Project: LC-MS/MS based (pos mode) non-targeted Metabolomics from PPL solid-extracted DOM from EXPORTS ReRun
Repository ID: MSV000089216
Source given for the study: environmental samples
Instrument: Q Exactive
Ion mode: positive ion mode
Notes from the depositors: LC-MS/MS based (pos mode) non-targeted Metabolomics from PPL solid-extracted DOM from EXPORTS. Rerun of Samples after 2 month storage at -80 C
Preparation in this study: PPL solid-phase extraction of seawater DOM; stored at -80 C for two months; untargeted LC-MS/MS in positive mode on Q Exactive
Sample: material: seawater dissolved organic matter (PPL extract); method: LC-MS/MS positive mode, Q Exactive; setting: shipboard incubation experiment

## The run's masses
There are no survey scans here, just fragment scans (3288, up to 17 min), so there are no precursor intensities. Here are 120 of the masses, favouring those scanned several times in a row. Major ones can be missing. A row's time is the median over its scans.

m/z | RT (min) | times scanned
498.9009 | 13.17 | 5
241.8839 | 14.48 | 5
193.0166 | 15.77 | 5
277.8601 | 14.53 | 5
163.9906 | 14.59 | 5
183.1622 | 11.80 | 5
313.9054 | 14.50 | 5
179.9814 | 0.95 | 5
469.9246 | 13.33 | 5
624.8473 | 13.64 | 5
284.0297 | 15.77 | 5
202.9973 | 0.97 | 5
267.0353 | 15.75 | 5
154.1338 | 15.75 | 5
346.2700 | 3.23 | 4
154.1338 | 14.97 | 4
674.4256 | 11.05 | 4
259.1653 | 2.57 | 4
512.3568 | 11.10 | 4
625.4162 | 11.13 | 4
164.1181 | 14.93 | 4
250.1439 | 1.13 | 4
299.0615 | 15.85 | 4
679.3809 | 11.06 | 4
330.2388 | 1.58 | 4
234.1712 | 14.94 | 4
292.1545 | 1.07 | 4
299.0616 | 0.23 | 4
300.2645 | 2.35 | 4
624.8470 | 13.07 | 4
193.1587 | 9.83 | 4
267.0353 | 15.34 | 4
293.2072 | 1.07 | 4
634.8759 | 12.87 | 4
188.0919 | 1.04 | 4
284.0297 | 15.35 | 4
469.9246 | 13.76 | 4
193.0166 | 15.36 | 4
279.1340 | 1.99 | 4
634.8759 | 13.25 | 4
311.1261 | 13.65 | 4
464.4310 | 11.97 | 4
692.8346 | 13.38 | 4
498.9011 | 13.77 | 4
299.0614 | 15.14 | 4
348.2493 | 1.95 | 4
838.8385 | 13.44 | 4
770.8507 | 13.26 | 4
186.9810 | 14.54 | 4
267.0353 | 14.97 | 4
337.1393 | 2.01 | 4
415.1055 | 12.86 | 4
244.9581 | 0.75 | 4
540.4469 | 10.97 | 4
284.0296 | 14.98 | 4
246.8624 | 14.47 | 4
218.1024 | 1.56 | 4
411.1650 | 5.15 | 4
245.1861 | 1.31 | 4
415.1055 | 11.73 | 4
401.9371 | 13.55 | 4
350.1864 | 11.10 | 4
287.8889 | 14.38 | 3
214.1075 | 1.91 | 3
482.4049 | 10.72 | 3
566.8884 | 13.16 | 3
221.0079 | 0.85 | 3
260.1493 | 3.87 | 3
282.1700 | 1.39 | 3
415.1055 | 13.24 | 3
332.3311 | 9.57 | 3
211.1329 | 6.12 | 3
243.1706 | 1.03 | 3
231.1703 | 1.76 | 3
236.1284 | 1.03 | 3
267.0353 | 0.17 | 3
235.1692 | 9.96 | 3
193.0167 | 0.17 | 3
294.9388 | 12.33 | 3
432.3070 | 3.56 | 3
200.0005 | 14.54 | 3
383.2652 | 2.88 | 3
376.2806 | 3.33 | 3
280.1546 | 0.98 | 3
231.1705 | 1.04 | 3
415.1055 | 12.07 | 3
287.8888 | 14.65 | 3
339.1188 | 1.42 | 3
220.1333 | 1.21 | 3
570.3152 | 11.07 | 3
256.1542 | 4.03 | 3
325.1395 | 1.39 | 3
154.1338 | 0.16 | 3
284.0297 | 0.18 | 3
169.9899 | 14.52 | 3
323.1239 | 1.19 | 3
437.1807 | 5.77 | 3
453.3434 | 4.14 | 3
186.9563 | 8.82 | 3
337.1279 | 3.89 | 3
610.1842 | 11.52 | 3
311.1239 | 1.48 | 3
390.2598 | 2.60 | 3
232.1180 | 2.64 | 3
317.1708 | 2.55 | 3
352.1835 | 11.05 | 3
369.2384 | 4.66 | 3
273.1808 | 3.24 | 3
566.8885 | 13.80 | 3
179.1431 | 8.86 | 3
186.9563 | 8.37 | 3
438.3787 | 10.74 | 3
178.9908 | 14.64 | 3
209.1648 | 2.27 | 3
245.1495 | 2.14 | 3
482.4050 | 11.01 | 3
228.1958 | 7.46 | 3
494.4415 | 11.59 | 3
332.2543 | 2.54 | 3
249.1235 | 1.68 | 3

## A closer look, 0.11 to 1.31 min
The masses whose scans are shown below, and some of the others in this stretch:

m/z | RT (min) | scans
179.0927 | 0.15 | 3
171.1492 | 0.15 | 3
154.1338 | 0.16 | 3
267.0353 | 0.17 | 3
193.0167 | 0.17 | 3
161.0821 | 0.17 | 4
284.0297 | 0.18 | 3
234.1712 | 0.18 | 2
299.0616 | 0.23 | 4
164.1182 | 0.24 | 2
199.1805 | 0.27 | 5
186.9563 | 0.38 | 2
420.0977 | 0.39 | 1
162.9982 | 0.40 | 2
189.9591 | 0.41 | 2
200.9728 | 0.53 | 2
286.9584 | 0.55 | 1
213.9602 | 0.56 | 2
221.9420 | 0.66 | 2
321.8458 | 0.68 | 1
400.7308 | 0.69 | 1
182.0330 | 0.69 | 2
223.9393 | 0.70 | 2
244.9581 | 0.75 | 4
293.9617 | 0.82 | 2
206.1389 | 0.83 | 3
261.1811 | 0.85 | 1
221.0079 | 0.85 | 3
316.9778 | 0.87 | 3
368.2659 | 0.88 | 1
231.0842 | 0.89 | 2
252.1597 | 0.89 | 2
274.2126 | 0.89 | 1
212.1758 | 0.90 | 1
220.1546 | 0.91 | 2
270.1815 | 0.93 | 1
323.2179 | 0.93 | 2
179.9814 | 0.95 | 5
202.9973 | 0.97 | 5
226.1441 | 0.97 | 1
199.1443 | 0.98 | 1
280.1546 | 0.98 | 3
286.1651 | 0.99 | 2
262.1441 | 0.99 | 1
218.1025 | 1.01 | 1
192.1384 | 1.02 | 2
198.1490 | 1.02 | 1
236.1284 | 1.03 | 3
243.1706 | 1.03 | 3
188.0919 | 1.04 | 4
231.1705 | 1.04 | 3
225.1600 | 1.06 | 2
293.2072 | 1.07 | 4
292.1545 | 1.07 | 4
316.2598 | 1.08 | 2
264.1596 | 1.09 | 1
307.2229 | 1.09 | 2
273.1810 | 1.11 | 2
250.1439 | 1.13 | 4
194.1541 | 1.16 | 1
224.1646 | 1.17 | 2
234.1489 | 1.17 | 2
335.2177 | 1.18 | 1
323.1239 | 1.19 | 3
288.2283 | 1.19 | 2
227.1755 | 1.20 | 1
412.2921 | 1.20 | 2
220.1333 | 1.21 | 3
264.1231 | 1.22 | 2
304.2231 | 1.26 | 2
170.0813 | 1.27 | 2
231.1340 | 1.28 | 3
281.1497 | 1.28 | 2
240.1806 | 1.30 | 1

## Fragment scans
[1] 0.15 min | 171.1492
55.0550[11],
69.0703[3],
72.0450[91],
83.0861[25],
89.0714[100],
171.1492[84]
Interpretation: C9H19N2O+; most likely C9H18N2O as [M+H]+. No structure assigned.
Fragment ions:
  171.1492 C9H19N2O+ precursor
  89.0714 C3H9N2O+ (loss of C6H10)
  83.0861 C6H11+ (loss of C3H8N2O)
  72.0450 C3H6NO+ (loss of C6H13N)
  55.0550 C4H7+
Possible structures for C9H18N2O [M+H]+ (probability):
  3-Cyclohexyl-1,1-dimethylurea, CN(C)C(=O)NC1CCCCC1 0.14
  other 0.86

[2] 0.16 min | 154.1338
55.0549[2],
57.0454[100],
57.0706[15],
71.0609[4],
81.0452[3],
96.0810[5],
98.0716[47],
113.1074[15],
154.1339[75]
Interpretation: C8H16N3+; most likely C8H15N3 as [M+H]+. No structure assigned.
Fragment ions:
  154.1339 C8H16N3+ precursor
  113.1074 C6H13N2+ (loss of C2H3N)
  98.0716 C4H8N3+ (loss of C4H8)
  96.0810 C6H10N+ (loss of C2H6N2)
  71.0609 C3H7N2+ (loss of C5H9N)
  57.0706 C4H9+ (loss of C4H7N3)
  57.0454 C2H5N2+ (loss of C6H11N)

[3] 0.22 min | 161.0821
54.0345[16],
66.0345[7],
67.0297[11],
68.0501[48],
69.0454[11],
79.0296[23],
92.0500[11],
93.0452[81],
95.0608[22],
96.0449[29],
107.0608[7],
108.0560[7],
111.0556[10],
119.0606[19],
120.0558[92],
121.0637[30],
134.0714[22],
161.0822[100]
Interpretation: Composition C8H9N4+; not identified further.
Fragment ions:
  161.0822 C8H9N4+ precursor
  134.0714 C7H8N3+ (loss of HCN)
  121.0637 C6H7N3+•
  120.0558 C6H6N3+ (loss of C2H3N)
  119.0606 C7H7N2+ (loss of CH2N2)
  108.0560 C5H6N3+ (loss of C3H3N)
  107.0608 C6H7N2+ (loss of C2H2N2)
  95.0608 C5H7N2+ (loss of C3H2N2)
  93.0452 C5H5N2+ (loss of C3H4N2)
  92.0500 C6H6N+ (loss of C2H3N3)
  79.0296 C4H3N2+ (loss of C4H6N2)
  69.0454 C3H5N2+ (loss of C5H4N2)
  68.0501 C4H6N+ (loss of C4H3N3)
  67.0297 C3H3N2+ (loss of C5H6N2)
  66.0345 C4H4N+ (loss of C4H5N3)
  54.0345 C3H4N+

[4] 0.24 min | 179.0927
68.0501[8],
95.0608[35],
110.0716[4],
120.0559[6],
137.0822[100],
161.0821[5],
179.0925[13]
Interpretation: Composition C8H11N4O+; not identified further.
Fragment ions:
  179.0925 C8H11N4O+ precursor
  161.0821 C8H9N4+ (loss of H2O)
  137.0822 C6H9N4+ (loss of C2H2O)
  120.0559 C6H6N3+ (loss of C2H5NO)
  110.0716 C5H8N3+ (loss of C3H3NO)
  95.0608 C5H7N2+ (loss of C3H4N2O)
  68.0501 C4H6N+

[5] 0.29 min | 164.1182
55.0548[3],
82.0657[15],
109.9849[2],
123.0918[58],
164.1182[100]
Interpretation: Composition C9H14N3+; not identified further.
Fragment ions:
  164.1182 C9H14N3+ precursor
  123.0918 C7H11N2+ (loss of C2H3N)
  82.0657 C5H8N+ (loss of C4H6N2)
  55.0548 C4H7+

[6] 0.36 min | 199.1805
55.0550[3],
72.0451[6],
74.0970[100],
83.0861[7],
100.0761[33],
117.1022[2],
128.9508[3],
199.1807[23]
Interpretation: C11H23N2O+; most likely C11H22N2O as [M+H]+. No structure assigned.
Fragment ions:
  199.1807 C11H23N2O+ precursor
  100.0761 C5H10NO+ (loss of C6H13N)
  83.0861 C6H11+
  74.0970 C4H12N+
  72.0451 C3H6NO+
Possible structures for C11H22N2O [M+H]+ (probability):
  3-cyclohexyl-1,1-diethylurea, CCN(CC)C(=O)NC1CCCCC1 0.20
  other 0.80

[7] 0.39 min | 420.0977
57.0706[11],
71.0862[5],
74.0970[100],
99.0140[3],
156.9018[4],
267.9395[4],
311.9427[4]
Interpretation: Small ions: 74.0970 C4H12N+, 71.0862 C5H11+. Candidate ion formulas, none certain: C12H22NO15+ 0.13; C25H14N3O4+ 0.11.

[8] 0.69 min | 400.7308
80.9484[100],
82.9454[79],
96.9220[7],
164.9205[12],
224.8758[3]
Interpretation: Likely inorganic or metal-containing ion.

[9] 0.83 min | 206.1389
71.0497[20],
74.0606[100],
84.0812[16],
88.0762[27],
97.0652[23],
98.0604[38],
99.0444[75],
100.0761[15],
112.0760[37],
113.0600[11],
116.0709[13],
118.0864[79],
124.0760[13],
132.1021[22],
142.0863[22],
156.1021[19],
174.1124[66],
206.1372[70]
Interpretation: Composition C9H20NO4+; not identified further.
Fragment ions:
  206.1372 C9H20NO4+ precursor
  174.1124 C8H16NO3+ (loss of CH4O)
  156.1021 C8H14NO2+
  142.0863 C7H12NO2+
  132.1021 C6H14NO2+ (loss of C3H6O2)
  124.0760 C7H10NO+
  118.0864 C5H12NO2+ (loss of C4H8O2)
  116.0709 C5H10NO2+ (loss of C4H10O2)
  113.0600 C6H9O2+
  112.0760 C6H10NO+
  100.0761 C5H10NO+
  99.0444 C5H7O2+
  98.0604 C5H8NO+
  97.0652 C6H9O+
  88.0762 C4H10NO+
  84.0812 C5H10N+
  74.0606 C3H8NO+
  71.0497 C4H7O+

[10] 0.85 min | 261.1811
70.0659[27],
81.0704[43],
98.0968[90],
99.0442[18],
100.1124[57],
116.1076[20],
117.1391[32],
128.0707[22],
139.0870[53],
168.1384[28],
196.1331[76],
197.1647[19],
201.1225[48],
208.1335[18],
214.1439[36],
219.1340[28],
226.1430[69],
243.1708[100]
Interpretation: C12H25N2O4+; most likely C12H24N2O4 as [M+H]+. No structure assigned.
Fragment ions:
  243.1708 C12H23N2O3+ (loss of H2O)
  219.1340 C9H19N2O4+ (loss of C3H6)
  214.1439 C11H20NO3+ (loss of CH5NO)
  208.1335 C12H18NO2+ (loss of 2 H2O + NH3)
  197.1647 C11H21N2O+ (loss of CH2O2 + H2O)
  196.1331 C11H18NO2+
  168.1384 C10H18NO+ (loss of C2H7NO3)
  139.0870 C7H11N2O+
  128.0707 C6H10NO2+
  117.1391 C6H17N2+
  116.1076 C6H14NO+
  100.1124 C6H14N+
  99.0442 C5H7O2+
  98.0968 C6H12N+
  81.0704 C6H9+
  70.0659 C4H8N+
Possible structures for C12H24N2O4 [M+H]+ (probability):
  2-(6-aminohexylamino)hexanedioic acid, NCCCCCCNC(CCCC(=O)O)C(=O)O 0.41
  other 0.59

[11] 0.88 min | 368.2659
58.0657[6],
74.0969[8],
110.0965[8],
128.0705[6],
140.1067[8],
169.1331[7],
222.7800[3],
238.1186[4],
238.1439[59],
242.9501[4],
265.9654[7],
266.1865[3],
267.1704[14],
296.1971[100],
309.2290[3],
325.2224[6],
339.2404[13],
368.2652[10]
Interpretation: Small ions: 128.0705 C6H10NO2+, 110.0965 C7H12N+, 74.0969 C4H12N+, 58.0657 C3H8N+.

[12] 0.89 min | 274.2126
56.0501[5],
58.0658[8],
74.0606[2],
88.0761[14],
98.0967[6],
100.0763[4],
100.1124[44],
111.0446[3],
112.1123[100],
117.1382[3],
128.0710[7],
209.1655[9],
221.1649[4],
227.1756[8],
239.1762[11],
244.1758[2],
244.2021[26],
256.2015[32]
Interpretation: Best ion formula, uncertain: C13H28N3O3+. Another ion of the same compound would help confirm this.
Fragment ions:
  244.2021 C12H26N3O2+ (loss of CH2O)
  239.1762 C13H23N2O2+ (loss of H2O + NH3)
  227.1756 C12H23N2O2+ (loss of CH5NO)
  221.1649 C13H21N2O+ (loss of 2 H2O + NH3)
  209.1655 C12H21N2O+
  128.0710 C6H10NO2+
  112.1123 C7H14N+
  100.1124 C6H14N+
  98.0967 C6H12N+
  88.0761 C4H10NO+
  58.0658 C3H8N+
  56.0501 C3H6N+

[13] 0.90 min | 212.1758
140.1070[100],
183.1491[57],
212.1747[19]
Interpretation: Best ion formula, uncertain: C11H22N3O+. Another ion of the same compound would help confirm this.
Fragment ions:
  212.1747 C11H22N3O+ precursor
  183.1491 C10H19N2O+ (loss of CH3N)
  140.1070 C8H14NO+ (loss of C3H8N2)

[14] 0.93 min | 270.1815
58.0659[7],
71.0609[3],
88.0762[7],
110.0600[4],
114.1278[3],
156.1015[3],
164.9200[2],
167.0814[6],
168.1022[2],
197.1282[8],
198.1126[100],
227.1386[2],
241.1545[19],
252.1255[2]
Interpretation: Small ions: 88.0762 C4H10NO+. Candidate ion formulas, none certain: C13H24N3O3+ 0.13.

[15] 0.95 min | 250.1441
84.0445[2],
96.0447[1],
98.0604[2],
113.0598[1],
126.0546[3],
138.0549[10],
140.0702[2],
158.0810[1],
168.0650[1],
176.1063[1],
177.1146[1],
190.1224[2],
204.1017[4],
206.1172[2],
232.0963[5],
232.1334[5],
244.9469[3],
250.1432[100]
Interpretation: Composition C14H20NO3+; not identified further.
Fragment ions:
  250.1432 C14H20NO3+ precursor
  232.1334 C14H18NO2+ (loss of H2O)
  206.1172 C12H16NO2+ (loss of C2H4O)
  204.1017 C12H14NO2+ (loss of C2H6O)
  190.1224 C12H16NO+ (loss of C2H4O2)
  168.0650 C8H10NO3+ (loss of C6H10)
  158.0810 C7H12NO3+ (loss of C7H8)
  140.0702 C7H10NO2+
  138.0549 C7H8NO2+
  126.0546 C6H8NO2+
  113.0598 C6H9O2+
  98.0604 C5H8NO+
  96.0447 C5H6NO+
  84.0445 C4H6NO+

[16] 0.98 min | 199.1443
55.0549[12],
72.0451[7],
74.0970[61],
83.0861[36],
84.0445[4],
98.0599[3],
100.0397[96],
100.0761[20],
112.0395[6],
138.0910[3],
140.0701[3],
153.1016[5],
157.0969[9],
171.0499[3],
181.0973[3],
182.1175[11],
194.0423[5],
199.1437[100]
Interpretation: Composition C10H19N2O2+; not identified further. This scan alone may not settle the call.
Fragment ions:
  199.1437 C10H19N2O2+ precursor
  182.1175 C10H16NO2+ (loss of NH3)
  157.0969 C7H13N2O2+ (loss of C3H6)
  112.0395 C5H6NO2+ (loss of C5H13N)
  100.0761 C5H10NO+ (loss of C5H9NO)
  100.0397 C4H6NO2+ (loss of C6H13N)
  83.0861 C6H11+
  74.0970 C4H12N+
  72.0451 C3H6NO+
  55.0549 C4H7+

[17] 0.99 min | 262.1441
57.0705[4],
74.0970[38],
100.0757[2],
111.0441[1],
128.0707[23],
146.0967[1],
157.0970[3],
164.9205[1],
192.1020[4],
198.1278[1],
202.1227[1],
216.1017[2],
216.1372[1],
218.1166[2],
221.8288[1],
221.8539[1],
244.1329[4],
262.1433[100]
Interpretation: Composition C15H20NO3+; not identified further.
Fragment ions:
  262.1433 C15H20NO3+ precursor
  244.1329 C15H18NO2+ (loss of H2O)
  216.1017 C13H14NO2+ (loss of C2H6O)
  192.1020 C11H14NO2+ (loss of C4H6O)
  128.0707 C6H10NO2+
  100.0757 C5H10NO+
  74.0970 C4H12N+
  57.0705 C4H9+

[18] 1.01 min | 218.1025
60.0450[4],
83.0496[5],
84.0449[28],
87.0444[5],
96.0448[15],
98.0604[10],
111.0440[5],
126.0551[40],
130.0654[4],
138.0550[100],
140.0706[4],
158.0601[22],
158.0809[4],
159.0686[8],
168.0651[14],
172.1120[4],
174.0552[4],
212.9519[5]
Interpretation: Composition C9H16NO5+; not identified further.
Fragment ions:
  168.0651 C8H10NO3+
  140.0706 C7H10NO2+ (loss of C2H6O3)
  138.0550 C7H8NO2+
  126.0551 C6H8NO2+ (loss of C3H8O3)
  111.0440 C6H7O2+
  98.0604 C5H8NO+
  96.0448 C5H6NO+
  87.0444 C4H7O2+
  84.0449 C4H6NO+
  83.0496 C5H7O+
Possible structures (probability):
  COC1C(O)C(CO)OC(O)C1NC(C)=O as [M+H-H2O]+ 0.07
  COCC1OC(O)C(NC(C)=O)C(O)C1O as [M+H-H2O]+ 0.05
  COC1C(CO)OC(O)C(NC(C)=O)C1O as [M+H-H2O]+ 0.04
  COC1C2COC(O2)C(NC(C)=O)C1O as [M+H]+ 0.03
  other 0.81

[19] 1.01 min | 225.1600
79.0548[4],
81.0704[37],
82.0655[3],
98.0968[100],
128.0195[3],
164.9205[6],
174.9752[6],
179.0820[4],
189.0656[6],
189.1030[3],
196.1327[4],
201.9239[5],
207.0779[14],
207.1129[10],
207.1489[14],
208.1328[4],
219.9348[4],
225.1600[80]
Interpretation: Best ion formula, uncertain: C12H21N2O2+.
Fragment ions:
  225.1600 C12H21N2O2+ precursor
  208.1328 C12H18NO2+ (loss of NH3)
  207.1489 C12H19N2O+ (loss of H2O)
  98.0968 C6H12N+
  81.0704 C6H9+
  79.0548 C6H7+

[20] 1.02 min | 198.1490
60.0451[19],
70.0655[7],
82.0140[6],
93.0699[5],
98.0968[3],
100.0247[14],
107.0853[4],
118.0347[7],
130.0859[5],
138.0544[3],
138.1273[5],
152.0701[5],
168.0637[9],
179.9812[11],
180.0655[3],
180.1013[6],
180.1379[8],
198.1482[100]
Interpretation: Composition C11H20NO2+; not identified further. Possibly formed in the source.
Fragment ions:
  198.1482 C11H20NO2+ precursor
  180.1379 C11H18NO+ (loss of H2O)
  138.1273 C9H16N+ (loss of C2H4O2)
  130.0859 C6H12NO2+ (loss of C5H8)
  107.0853 C8H11+ (loss of C3H9NO2)
  98.0968 C6H12N+
  93.0699 C7H9+
  70.0655 C4H8N+
  60.0451 C2H6NO+

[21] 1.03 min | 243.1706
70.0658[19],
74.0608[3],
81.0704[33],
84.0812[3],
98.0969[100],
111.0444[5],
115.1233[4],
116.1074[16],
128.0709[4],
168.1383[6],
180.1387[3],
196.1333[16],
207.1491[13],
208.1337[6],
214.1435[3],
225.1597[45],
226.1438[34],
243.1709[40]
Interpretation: Composition C12H23N2O3+; not identified further.
Fragment ions:
  243.1709 C12H23N2O3+ precursor
  226.1438 C12H20NO3+ (loss of NH3)
  225.1597 C12H21N2O2+ (loss of H2O)
  208.1337 C12H18NO2+ (loss of H2O + NH3)
  207.1491 C12H19N2O+ (loss of 2 H2O)
  196.1333 C11H18NO2+ (loss of CH5NO)
  168.1383 C10H18NO+ (loss of C2H5NO2)
  116.1074 C6H14NO+
  115.1233 C6H15N2+
  111.0444 C6H7O2+
  98.0969 C6H12N+
  81.0704 C6H9+
  70.0658 C4H8N+

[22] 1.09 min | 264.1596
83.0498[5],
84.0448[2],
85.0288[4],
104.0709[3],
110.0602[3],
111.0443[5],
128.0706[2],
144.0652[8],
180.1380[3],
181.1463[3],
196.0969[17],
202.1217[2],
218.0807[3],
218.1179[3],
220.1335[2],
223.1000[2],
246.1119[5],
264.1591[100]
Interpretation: Composition C15H22NO3+; not identified further.
Fragment ions:
  264.1591 C15H22NO3+ precursor
  220.1335 C13H18NO2+ (loss of C2H4O)
  218.1179 C13H16NO2+ (loss of C2H6O)
  196.0969 C10H14NO3+ (loss of C5H8)
  180.1380 C11H18NO+ (loss of C4H4O2)
  144.0652 C6H10NO3+
  128.0706 C6H10NO2+
  111.0443 C6H7O2+
  110.0602 C6H8NO+
  104.0709 C4H10NO2+
  85.0288 C4H5O2+
  84.0448 C4H6NO+
  83.0498 C5H7O+

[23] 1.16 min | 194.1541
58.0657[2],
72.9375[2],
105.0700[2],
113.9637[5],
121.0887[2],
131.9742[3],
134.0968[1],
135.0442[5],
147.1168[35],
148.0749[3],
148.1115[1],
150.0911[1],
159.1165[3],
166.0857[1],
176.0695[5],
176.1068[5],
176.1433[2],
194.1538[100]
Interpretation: Composition C12H20NO+; not identified further.
Fragment ions:
  194.1538 C12H20NO+ precursor
  176.1433 C12H18N+ (loss of H2O)
  159.1165 C12H15+ (loss of H2O + NH3)
  147.1168 C11H15+ (loss of CH5NO)
  105.0700 C8H9+ (loss of C4H11NO)
  58.0657 C3H8N+

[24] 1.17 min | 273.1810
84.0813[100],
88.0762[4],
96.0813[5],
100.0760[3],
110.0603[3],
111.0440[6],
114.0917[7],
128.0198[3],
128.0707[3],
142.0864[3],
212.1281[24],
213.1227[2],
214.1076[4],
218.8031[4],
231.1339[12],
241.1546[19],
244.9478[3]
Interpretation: C13H25N2O4+; most likely C13H24N2O4 as [M+H]+. No structure assigned.
Fragment ions:
  241.1546 C12H21N2O3+ (loss of CH4O)
  231.1339 C10H19N2O4+ (loss of C3H6)
  212.1281 C11H18NO3+ (loss of C2H7NO)
  114.0917 C6H12NO+
  111.0440 C6H7O2+
  96.0813 C6H10N+
  84.0813 C5H10N+

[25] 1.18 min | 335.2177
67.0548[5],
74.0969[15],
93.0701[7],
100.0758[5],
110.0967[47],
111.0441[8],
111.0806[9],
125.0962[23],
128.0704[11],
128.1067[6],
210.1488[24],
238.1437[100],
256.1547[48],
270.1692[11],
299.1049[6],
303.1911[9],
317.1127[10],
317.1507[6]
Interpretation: Candidate ion formulas, none certain: C15H31N2O6+ 0.52. The first would be C15H30N2O6 as [M+H]+. Assuming C15H31N2O6+: fragments: 256.1547 C13H22NO4+, 238.1437 C13H20NO3+, 210.1488 C12H20NO2+, 128.1067 C7H14NO+, 128.0704 C6H10NO2+, 125.0962 C8H13O+, 111.0806 C7H11O+, 111.0441 C6H7O2+, 110.0967 C7H12N+, 100.0758 C5H10NO+, 93.0701 C7H9+, 74.0969 C4H12N+, 67.0548 C5H7+.

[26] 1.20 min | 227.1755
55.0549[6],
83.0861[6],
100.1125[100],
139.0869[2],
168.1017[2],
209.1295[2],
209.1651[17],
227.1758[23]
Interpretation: Composition C12H23N2O2+; not identified further.
Fragment ions:
  227.1758 C12H23N2O2+ precursor
  209.1651 C12H21N2O+ (loss of H2O)
  100.1125 C6H14N+
  83.0861 C6H11+
  55.0549 C4H7+

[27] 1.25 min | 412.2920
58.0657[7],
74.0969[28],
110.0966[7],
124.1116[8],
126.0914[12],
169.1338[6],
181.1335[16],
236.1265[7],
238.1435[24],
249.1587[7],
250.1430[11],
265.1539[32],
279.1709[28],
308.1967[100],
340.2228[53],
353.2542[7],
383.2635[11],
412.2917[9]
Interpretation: Small ions: 169.1338 C9H17N2O+, 126.0914 C7H12NO+, 110.0966 C7H12N+, 74.0969 C4H12N+, 58.0657 C3H8N+.

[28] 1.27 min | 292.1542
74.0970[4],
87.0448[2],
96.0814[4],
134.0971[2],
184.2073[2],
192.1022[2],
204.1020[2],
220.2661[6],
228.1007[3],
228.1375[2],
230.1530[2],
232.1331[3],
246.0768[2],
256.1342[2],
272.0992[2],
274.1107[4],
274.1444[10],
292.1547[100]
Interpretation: Composition C16H22NO4+; not identified further.
Fragment ions:
  292.1547 C16H22NO4+ precursor
  274.1444 C16H20NO3+ (loss of H2O)
  256.1342 C16H18NO2+ (loss of 2 H2O)
  232.1331 C14H18NO2+ (loss of C2H4O2)
  204.1020 C12H14NO2+ (loss of C4H8O2)
  192.1022 C11H14NO2+
  134.0971 C9H12N+
  96.0814 C6H10N+
  87.0448 C4H7O2+
  74.0970 C4H12N+

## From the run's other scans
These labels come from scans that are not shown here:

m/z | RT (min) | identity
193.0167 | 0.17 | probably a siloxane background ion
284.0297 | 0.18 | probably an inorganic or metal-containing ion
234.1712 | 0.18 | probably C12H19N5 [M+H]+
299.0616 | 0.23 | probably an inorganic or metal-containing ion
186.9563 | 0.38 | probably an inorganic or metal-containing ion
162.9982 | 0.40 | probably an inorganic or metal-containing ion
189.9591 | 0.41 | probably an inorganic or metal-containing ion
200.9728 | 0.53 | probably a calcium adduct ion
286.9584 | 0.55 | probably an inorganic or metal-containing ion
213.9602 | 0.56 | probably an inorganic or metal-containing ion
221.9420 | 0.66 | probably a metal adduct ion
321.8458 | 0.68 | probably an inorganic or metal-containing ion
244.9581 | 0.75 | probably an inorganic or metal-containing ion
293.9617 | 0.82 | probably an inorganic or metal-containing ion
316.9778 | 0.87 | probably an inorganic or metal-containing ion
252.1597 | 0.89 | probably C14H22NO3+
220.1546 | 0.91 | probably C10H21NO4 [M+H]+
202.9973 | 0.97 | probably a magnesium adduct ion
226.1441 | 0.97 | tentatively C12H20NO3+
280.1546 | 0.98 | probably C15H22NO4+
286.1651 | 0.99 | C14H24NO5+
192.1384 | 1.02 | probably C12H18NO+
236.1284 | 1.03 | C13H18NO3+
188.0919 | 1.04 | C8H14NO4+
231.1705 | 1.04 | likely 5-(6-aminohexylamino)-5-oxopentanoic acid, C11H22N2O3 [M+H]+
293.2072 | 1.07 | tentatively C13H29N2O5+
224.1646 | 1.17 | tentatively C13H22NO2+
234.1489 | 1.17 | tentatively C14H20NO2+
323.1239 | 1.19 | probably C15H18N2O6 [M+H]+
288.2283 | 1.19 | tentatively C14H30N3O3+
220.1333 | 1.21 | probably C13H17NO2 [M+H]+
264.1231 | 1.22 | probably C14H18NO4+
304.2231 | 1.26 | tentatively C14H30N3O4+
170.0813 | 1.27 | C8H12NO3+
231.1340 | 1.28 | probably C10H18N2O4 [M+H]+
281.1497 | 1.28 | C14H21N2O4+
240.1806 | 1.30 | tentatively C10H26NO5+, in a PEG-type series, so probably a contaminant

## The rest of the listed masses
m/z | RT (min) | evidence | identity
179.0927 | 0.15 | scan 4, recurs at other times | C8H11N4O+ (perhaps background, or a peak's tail)
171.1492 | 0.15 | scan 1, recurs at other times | probably C9H18N2O [M+H]+ (perhaps background, or a peak's tail)
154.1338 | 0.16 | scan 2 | probably C8H15N3 [M+H]+
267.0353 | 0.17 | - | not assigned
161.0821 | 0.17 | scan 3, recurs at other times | C8H9N4+ (perhaps background, or a peak's tail)
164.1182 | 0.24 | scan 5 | C9H14N3+
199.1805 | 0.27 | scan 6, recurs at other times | probably C11H22N2O [M+H]+ (perhaps background, or a peak's tail)
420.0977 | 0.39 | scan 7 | not assigned
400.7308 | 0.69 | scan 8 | probably an inorganic or metal-containing ion
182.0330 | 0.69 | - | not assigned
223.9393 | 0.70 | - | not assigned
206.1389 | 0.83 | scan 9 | C9H20NO4+
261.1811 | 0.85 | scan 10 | probably C12H24N2O4 [M+H]+
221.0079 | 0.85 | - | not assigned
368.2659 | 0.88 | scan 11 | not assigned
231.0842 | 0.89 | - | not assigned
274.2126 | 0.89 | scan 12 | tentatively C13H28N3O3+
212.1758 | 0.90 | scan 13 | tentatively C11H22N3O+
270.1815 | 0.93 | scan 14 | not assigned
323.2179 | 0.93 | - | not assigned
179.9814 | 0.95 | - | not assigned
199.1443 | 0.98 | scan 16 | probably C10H19N2O2+
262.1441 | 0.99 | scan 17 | C15H20NO3+
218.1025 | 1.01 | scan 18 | C9H16NO5+
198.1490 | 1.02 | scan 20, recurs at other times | probably C11H20NO2+ (perhaps background, or a peak's tail)
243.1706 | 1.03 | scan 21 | C12H23N2O3+
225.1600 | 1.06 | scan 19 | tentatively C12H21N2O2+
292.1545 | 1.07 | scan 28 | C16H22NO4+
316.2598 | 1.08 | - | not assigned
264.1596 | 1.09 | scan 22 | C15H22NO3+
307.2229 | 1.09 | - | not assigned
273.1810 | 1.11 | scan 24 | probably C13H24N2O4 [M+H]+
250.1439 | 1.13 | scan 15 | C14H20NO3+
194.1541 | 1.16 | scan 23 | C12H20NO+
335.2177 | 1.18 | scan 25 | not assigned
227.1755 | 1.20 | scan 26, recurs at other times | C12H23N2O2+ (perhaps background, or a peak's tail)
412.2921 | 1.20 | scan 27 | not assigned